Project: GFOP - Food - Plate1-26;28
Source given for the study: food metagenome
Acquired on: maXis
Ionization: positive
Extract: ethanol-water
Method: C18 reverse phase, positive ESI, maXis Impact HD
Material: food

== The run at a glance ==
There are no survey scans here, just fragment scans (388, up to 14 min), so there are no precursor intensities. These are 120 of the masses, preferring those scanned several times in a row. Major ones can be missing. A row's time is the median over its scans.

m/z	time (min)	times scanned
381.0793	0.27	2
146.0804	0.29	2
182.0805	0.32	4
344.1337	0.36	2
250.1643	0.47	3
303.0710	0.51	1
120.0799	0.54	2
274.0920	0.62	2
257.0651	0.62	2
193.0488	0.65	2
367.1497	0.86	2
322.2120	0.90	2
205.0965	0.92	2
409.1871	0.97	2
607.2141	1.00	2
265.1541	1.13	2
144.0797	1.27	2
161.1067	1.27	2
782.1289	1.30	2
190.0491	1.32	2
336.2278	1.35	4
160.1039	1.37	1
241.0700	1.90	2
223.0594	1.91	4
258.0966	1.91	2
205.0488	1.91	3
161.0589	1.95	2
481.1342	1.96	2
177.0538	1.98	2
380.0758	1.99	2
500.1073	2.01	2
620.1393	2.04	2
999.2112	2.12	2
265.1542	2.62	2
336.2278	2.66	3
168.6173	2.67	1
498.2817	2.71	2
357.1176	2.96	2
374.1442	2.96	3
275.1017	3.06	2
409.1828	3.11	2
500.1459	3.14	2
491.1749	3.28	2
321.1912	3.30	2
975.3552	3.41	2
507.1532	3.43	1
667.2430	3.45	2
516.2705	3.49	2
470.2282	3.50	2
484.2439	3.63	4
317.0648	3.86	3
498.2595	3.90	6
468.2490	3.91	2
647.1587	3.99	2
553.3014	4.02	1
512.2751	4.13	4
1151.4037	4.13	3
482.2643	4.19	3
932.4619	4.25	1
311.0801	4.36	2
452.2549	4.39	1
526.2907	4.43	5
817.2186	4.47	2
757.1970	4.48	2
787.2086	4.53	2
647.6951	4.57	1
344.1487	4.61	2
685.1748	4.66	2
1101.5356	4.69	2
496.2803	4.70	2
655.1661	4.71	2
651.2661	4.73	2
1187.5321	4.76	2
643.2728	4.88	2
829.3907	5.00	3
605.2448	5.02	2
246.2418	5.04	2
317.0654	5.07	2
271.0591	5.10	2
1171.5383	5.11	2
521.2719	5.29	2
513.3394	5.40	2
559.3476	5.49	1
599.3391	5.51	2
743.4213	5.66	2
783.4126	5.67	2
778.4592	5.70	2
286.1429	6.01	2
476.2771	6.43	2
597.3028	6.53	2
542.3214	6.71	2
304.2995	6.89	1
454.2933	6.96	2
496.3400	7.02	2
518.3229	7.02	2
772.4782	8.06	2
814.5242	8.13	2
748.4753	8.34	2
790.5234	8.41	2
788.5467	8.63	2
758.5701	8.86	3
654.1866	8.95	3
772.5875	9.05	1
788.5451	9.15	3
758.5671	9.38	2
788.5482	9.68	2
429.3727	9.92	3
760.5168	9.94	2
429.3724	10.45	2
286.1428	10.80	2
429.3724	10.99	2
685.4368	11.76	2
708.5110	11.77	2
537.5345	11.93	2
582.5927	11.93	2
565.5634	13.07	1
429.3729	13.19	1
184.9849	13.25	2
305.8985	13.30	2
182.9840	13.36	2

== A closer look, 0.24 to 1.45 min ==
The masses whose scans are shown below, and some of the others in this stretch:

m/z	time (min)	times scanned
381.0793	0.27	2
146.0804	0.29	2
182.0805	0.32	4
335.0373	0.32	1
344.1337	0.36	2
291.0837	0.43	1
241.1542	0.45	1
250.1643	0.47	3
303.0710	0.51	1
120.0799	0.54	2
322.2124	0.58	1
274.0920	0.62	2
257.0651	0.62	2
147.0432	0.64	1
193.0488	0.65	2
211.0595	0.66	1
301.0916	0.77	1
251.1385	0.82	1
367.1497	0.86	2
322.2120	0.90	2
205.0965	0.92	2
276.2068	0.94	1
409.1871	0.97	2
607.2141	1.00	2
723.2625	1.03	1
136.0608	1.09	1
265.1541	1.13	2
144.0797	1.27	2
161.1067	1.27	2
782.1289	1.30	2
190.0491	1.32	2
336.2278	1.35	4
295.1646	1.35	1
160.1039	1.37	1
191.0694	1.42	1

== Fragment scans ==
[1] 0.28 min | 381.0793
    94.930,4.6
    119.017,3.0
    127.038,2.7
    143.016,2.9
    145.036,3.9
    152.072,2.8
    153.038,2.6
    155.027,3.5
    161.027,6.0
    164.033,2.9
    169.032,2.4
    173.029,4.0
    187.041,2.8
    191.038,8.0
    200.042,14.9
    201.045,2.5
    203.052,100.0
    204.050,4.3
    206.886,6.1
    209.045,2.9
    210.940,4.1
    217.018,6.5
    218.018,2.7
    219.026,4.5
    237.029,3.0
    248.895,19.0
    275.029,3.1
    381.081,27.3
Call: The ion is C15H18NaO10+. A better scan would help confirm this.
Peak assignments:
- m/z 381.081 C15H18NaO10+ (precursor)
- m/z 219.026 C9H8NaO5+ loss of C6H10O5
- m/z 203.052 C6H12NaO6+ loss of C9H6O4

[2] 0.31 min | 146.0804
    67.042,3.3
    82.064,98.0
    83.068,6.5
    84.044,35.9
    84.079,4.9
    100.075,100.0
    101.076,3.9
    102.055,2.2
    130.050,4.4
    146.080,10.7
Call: Likely formula C6H11NO3 ([M+H]+, ion C6H12NO3+). Class: Carboxylic acids and derivatives.
Peak assignments:
- m/z 146.080 C6H12NO3+ (precursor)
- m/z 130.050 C5H8NO3+ loss of CH4
- m/z 100.075 C5H10NO+ loss of CH2O2
- m/z 84.079 C5H10N+ loss of CH2O3
- m/z 84.044 C4H6NO+ loss of C2H6O2
- m/z 82.064 C5H8N+ loss of CH2O2 + H2O
Ranked candidates for C6H11NO3 [M+H]+:
- CN1CC(O)CC1C(=O)O, p=30%
- O=C(O)C1CCC(O)CN1, p=9%
- not listed, p=61%

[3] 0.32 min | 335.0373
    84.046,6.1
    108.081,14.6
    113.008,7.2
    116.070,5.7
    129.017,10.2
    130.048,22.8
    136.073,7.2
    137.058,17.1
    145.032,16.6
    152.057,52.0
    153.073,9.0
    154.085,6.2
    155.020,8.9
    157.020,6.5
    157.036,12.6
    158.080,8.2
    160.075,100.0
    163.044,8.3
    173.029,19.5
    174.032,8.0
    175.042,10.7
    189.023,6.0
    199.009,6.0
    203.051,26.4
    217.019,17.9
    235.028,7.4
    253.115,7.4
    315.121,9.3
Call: By mass alone: 116.070 C5H10NO2+, 108.081 C7H10N+. Formula candidates: C9H12N4O8P+, score 0.32.

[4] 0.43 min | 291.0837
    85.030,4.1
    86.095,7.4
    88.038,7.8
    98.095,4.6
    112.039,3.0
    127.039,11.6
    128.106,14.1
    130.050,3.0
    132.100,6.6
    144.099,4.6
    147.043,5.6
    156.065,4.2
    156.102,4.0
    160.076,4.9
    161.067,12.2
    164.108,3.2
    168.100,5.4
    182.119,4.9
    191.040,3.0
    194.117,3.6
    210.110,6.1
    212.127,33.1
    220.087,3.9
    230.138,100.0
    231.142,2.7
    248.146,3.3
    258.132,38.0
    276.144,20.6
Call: By mass alone: 88.038 C3H6NO2+, 86.095 C5H12N+.

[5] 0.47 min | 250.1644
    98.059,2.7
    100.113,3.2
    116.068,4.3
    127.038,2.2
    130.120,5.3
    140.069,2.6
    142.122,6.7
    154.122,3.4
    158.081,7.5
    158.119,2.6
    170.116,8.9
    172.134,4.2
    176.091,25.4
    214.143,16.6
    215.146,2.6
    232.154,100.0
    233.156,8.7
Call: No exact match. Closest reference: *NC(C=O)C(O)C(O)C(O)CO with * = one 10:1 alkyl chain ([M+H]+ 318.2275), shifted by -68.0626 (-C5H8). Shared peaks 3, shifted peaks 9. Ion C11H24NO5+, neutral C11H23NO5. The scaffold is a hypothesis.
Peak assignments:
- m/z 232.154 C11H22NO4+ loss of H2O
- m/z 214.143 C11H20NO3+ loss of 2 H2O
- m/z 176.091 C7H14NO4+ loss of C4H10O
- m/z 154.122 C9H16NO+
- m/z 142.122 C8H16NO+ loss of C3H8O4
- m/z 100.113 C6H14N+ loss of C5H10O5
- m/z 98.059 C5H8NO+

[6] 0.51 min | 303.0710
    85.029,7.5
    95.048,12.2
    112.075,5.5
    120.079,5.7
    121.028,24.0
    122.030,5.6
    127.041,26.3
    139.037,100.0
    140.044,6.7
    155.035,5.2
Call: Likely formula C12H14O9 ([M+H]+, ion C12H15O9+). A better scan would help confirm this.
Peak assignments:
- m/z 139.037 C7H7O3+ loss of C5H8O6
- m/z 121.028 C7H5O2+ loss of C5H10O7
- m/z 95.048 C6H7O+
- m/z 85.029 C4H5O2+
Ranked candidates for C12H14O9 [M+H]+:
- O=C(O)C1OC(Oc2cc(O)cc(O)c2)C(O)C(O)C1O, p=12%
- not listed, p=88%

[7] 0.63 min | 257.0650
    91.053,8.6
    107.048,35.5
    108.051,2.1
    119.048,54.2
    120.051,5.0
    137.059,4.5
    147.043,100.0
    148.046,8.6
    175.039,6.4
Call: [M+H]+ of C11H12O7, probably Piscidic Acid, O=C(O)C(O)C(O)(Cc1ccc(O)cc1)C(=O)O. Class: Phenylpropanoic acids.
Peak assignments:
- m/z 175.039 C10H7O3+
- m/z 147.043 C9H7O2+ loss of C2H6O5
- m/z 137.059 C8H9O2+ loss of C3H4O5
- m/z 119.048 C8H7O+ loss of C3H6O6
- m/z 107.048 C7H7O+ hydroxybenzyl
- m/z 91.053 C7H7+ benzyl/tropylium
Ranked candidates for C11H12O7 [M+H]+:
- Piscidic Acid, O=C(O)C(O)C(O)(Cc1ccc(O)cc1)C(=O)O, p=72%
- not listed, p=28%

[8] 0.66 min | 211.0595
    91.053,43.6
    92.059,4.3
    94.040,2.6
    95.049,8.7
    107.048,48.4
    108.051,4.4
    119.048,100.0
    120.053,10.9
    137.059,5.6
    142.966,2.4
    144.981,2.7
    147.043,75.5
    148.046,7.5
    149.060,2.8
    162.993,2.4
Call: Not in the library, but it fragments like 4-Hydroxyphenyllactic acid (CC(O)(C(=O)O)c1ccc(O)cc1) offset by +27.9949 = +CO. (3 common, 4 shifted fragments) So [M+H]+ of C10H10O5. The link is tentative.
Peak assignments:
- m/z 147.043 C9H7O2+ loss of CH2O2 + H2O
- m/z 137.059 C8H9O2+ loss of C2H2O3
- m/z 119.048 C8H7O+ loss of C2H4O4
- m/z 107.048 C7H7O+ loss of C3H4O4
- m/z 95.049 C6H7O+ loss of C4H4O4
- m/z 91.053 C7H7+ loss of C3H4O5

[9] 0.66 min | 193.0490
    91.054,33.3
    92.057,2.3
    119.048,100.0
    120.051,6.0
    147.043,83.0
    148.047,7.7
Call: Elutes with scan 8, and the two masses fit one molecule, C10H10O5, as [M+H]+ there and [M+H-H2O]+ here. That would make the ion C10H9O4+.
Peak assignments:
- m/z 147.043 C9H7O2+ loss of CH2O2
- m/z 119.048 C8H7O+ loss of C2H2O3
- m/z 91.054 C7H7+ loss of C3H2O4

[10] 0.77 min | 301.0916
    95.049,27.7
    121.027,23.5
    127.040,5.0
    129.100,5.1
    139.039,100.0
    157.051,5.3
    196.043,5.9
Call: Likely formula C13H16O8 ([M+H]+, ion C13H17O8+).
Peak assignments:
- m/z 139.039 C7H7O3+ loss of C6H10O5
- m/z 121.027 C7H5O2+ loss of C6H12O6
- m/z 95.049 C6H7O+
Ranked candidates for C13H16O8 [M+H]+:
- Benzoic acid + 1O, O-Hex, O=C(O)c1ccc(OC2OC(CO)C(O)C(O)C2O)cc1, p=10%
- 1-(4-Hydroxybenzoyl)glucose, O=C(OC1OC(CO)C(O)C(O)C1O)c1ccc(O)cc1, p=9%
- not listed, p=81%

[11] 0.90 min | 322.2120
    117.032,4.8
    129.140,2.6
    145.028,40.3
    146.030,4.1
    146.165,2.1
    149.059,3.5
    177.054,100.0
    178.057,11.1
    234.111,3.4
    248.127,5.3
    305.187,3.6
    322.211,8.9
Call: Likely formula C17H27N3O3 ([M+H]+, ion C17H28N3O3+). Class: Phenols.
Peak assignments:
- m/z 322.211 C17H28N3O3+ (precursor)
- m/z 248.127 C14H18NO3+ loss of C3H10N2
- m/z 177.054 C10H9O3+ loss of C7H19N3
- m/z 145.028 C9H5O2+
- m/z 117.032 C8H5O+

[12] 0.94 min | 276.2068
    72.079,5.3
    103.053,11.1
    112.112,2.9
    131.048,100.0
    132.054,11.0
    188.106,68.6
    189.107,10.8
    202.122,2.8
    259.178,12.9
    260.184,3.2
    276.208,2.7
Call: Likely formula C16H25N3O ([M+H]+, ion C16H26N3O+).
Peak assignments:
- m/z 276.208 C16H26N3O+ (precursor)
- m/z 259.178 C16H23N2O+ loss of NH3
- m/z 188.106 C12H14NO+ loss of C4H12N2
- m/z 131.048 C9H7O+ loss of C7H19N3
- m/z 103.053 C8H7+ loss of C8H19N3O
- m/z 72.079 C4H10N+
Ranked candidates for C16H25N3O [M+H]+:
- N-[4-(3-aminopropylamino)butyl]-3-phenylprop-2-enamide, NCCCNCCCCNC(=O)C=Cc1ccccc1 (in silico), p=7%
- Cinnamic acid acylated spermidine, NCCCCNCCCNC(=O)C=Cc1ccccc1, p=6%
- not listed, p=87%

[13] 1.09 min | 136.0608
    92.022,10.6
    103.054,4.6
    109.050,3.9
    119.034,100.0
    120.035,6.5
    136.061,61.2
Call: The ion is C5H6N5+.
Peak assignments:
- m/z 136.061 C5H6N5+ (precursor)
- m/z 119.034 C5H3N4+ loss of NH3

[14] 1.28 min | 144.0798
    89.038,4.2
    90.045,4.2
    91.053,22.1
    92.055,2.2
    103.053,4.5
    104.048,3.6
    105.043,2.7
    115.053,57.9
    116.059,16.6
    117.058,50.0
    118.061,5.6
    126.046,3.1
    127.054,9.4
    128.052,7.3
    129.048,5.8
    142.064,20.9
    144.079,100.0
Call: The ion is C10H10N+. Class: Indoles and derivatives.
Peak assignments:
- m/z 144.079 C10H10N+ (precursor)
- m/z 127.054 C10H7+ loss of NH3
- m/z 115.053 C9H7+ loss of CH3N
- m/z 104.048 C7H6N+ loss of C3H4
- m/z 103.053 C8H7+ loss of C2H3N
- m/z 91.053 C7H7+ loss of C3H3N
- m/z 89.038 C7H5+ loss of C3H5N

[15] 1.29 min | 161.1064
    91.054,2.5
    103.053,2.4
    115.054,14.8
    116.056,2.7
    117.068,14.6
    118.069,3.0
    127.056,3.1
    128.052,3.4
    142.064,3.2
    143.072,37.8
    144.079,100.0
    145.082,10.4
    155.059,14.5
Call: The ion is C10H13N2+. Class: Indoles and derivatives.
Peak assignments:
- m/z 144.079 C10H10N+ loss of NH3
- m/z 117.068 C9H9+ loss of CH4N2
- m/z 115.054 C9H7+ loss of CH6N2

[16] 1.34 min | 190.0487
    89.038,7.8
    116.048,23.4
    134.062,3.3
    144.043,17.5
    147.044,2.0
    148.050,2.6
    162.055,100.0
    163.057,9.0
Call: [M+H]+ of Kynurenic acid (C10H7NO3); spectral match. O=C(O)c1cc(=O)c2ccccc2[nH]1. Compound class: Organoheterocyclic compounds / Quinolines and derivatives.
Peak assignments:
- m/z 162.055 C9H8NO2+ loss of CO
- m/z 144.043 C9H6NO+ loss of CH2O2
- m/z 116.048 C8H6N+ loss of C2H2O3
- m/z 89.038 C7H5+ loss of C3H3NO3

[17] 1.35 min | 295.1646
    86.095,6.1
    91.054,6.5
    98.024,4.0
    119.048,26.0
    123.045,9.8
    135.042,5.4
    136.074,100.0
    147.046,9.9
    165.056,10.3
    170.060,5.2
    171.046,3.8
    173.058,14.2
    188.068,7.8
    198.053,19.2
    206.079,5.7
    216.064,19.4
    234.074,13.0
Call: Likely formula C15H22N2O4 ([M+H]+, ion C15H23N2O4+). Class: Carboxylic acids and derivatives.
Peak assignments:
- m/z 206.079 C11H12NO3+ loss of C4H11NO
- m/z 136.074 C8H10NO+ loss of C7H13NO3
- m/z 135.042 C8H7O2+ loss of C7H16N2O2
- m/z 123.045 C7H7O2+ loss of C8H16N2O2
- m/z 119.048 C8H7O+ loss of C7H16N2O3
- m/z 98.024 C4H4NO2+ loss of C11H19NO2
- m/z 91.054 C7H7+
- m/z 86.095 C5H12N+

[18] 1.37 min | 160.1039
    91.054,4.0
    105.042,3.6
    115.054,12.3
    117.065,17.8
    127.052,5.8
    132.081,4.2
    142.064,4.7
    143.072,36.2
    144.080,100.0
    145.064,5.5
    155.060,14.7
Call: Unknown.

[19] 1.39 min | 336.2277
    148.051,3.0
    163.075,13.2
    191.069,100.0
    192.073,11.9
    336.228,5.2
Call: Likely formula C18H29N3O3 ([M+H]+, ion C18H30N3O3+).
Peak assignments:
- m/z 336.228 C18H30N3O3+ (precursor)
- m/z 191.069 C11H11O3+ loss of C7H19N3
- m/z 163.075 C10H11O2+ loss of C8H19N3O
Ranked candidates for C18H29N3O3 [M+H]+:
- COc1ccc(C=CC(=O)NCCCCNCCCN)cc1OC (in silico), p=20%
- COc1ccc(C=CC(=O)NCCCNCCCCN)cc1OC (in silico), p=4%
- not listed, p=76%

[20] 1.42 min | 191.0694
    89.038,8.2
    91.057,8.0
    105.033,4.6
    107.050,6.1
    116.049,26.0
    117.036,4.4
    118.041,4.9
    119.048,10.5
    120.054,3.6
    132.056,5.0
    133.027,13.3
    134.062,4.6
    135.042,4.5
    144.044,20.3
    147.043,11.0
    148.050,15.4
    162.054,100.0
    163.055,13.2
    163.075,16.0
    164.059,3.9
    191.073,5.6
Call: Tentative composition C11H11O3+. This spectrum alone may not be enough to confirm it. Some main peaks are unassigned, so the spectrum may be mixed.

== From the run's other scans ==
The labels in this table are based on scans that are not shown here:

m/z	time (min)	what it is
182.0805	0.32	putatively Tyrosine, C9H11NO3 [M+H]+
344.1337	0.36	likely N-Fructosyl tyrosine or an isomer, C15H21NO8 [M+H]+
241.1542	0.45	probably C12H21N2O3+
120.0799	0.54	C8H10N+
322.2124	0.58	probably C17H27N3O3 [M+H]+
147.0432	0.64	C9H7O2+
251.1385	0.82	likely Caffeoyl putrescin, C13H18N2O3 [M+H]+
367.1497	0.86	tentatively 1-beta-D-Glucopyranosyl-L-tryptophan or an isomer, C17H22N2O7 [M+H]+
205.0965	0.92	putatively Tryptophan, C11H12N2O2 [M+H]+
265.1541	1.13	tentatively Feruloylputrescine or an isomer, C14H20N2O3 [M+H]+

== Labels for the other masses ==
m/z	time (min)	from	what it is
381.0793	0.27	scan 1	probably C15H18NaO10+
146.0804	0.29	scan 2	probably C6H11NO3 [M+H]+
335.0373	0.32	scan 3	unknown
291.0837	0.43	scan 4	unknown
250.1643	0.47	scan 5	probably C11H23NO5 [M+H]+
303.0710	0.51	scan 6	probably C12H14O9 [M+H]+
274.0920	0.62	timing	probably [M+NH4]+ of the molecule that gives 257.0651 (likely Piscidic Acid)
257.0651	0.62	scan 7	likely Piscidic Acid, C11H12O7 [M+H]+
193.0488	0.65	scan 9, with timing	probably [M+H-H2O]+ of the molecule that gives 211.0595 (C10H10O5)
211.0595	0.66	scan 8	probably C10H10O5 [M+H]+
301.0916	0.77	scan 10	probably C13H16O8 [M+H]+
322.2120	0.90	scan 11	probably C17H27N3O3 [M+H]+
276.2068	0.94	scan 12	probably C16H25N3O [M+H]+
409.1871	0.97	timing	probably [2M+H]+ of the molecule that gives 205.0965 (putatively Tryptophan)
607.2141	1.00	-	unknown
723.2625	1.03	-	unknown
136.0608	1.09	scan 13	C5H6N5+
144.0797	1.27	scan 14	C10H10N+
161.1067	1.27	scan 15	C10H13N2+
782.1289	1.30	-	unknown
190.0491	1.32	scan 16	putatively Kynurenic acid, C10H7NO3 [M+H]+
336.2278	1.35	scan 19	probably C18H29N3O3 [M+H]+
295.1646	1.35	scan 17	probably C15H22N2O4 [M+H]+
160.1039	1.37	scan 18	unknown
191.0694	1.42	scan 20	tentatively C11H11O3+ (the spectrum may be mixed)

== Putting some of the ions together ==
- At 0.62 min, 2 masses probably come from one molecule, likely Piscidic Acid (C11H12O7): 257.0651 [M+H]+ and 274.0920 [M+NH4]+.
- At 0.66 min, 2 masses probably come from one molecule, C10H10O5: 211.0595 [M+H]+ and 193.0488 [M+H-H2O]+.
- At 0.92 min, 2 masses probably come from one molecule, putatively Tryptophan (C11H12N2O2): 205.0965 [M+H]+ and 409.1871 [2M+H]+.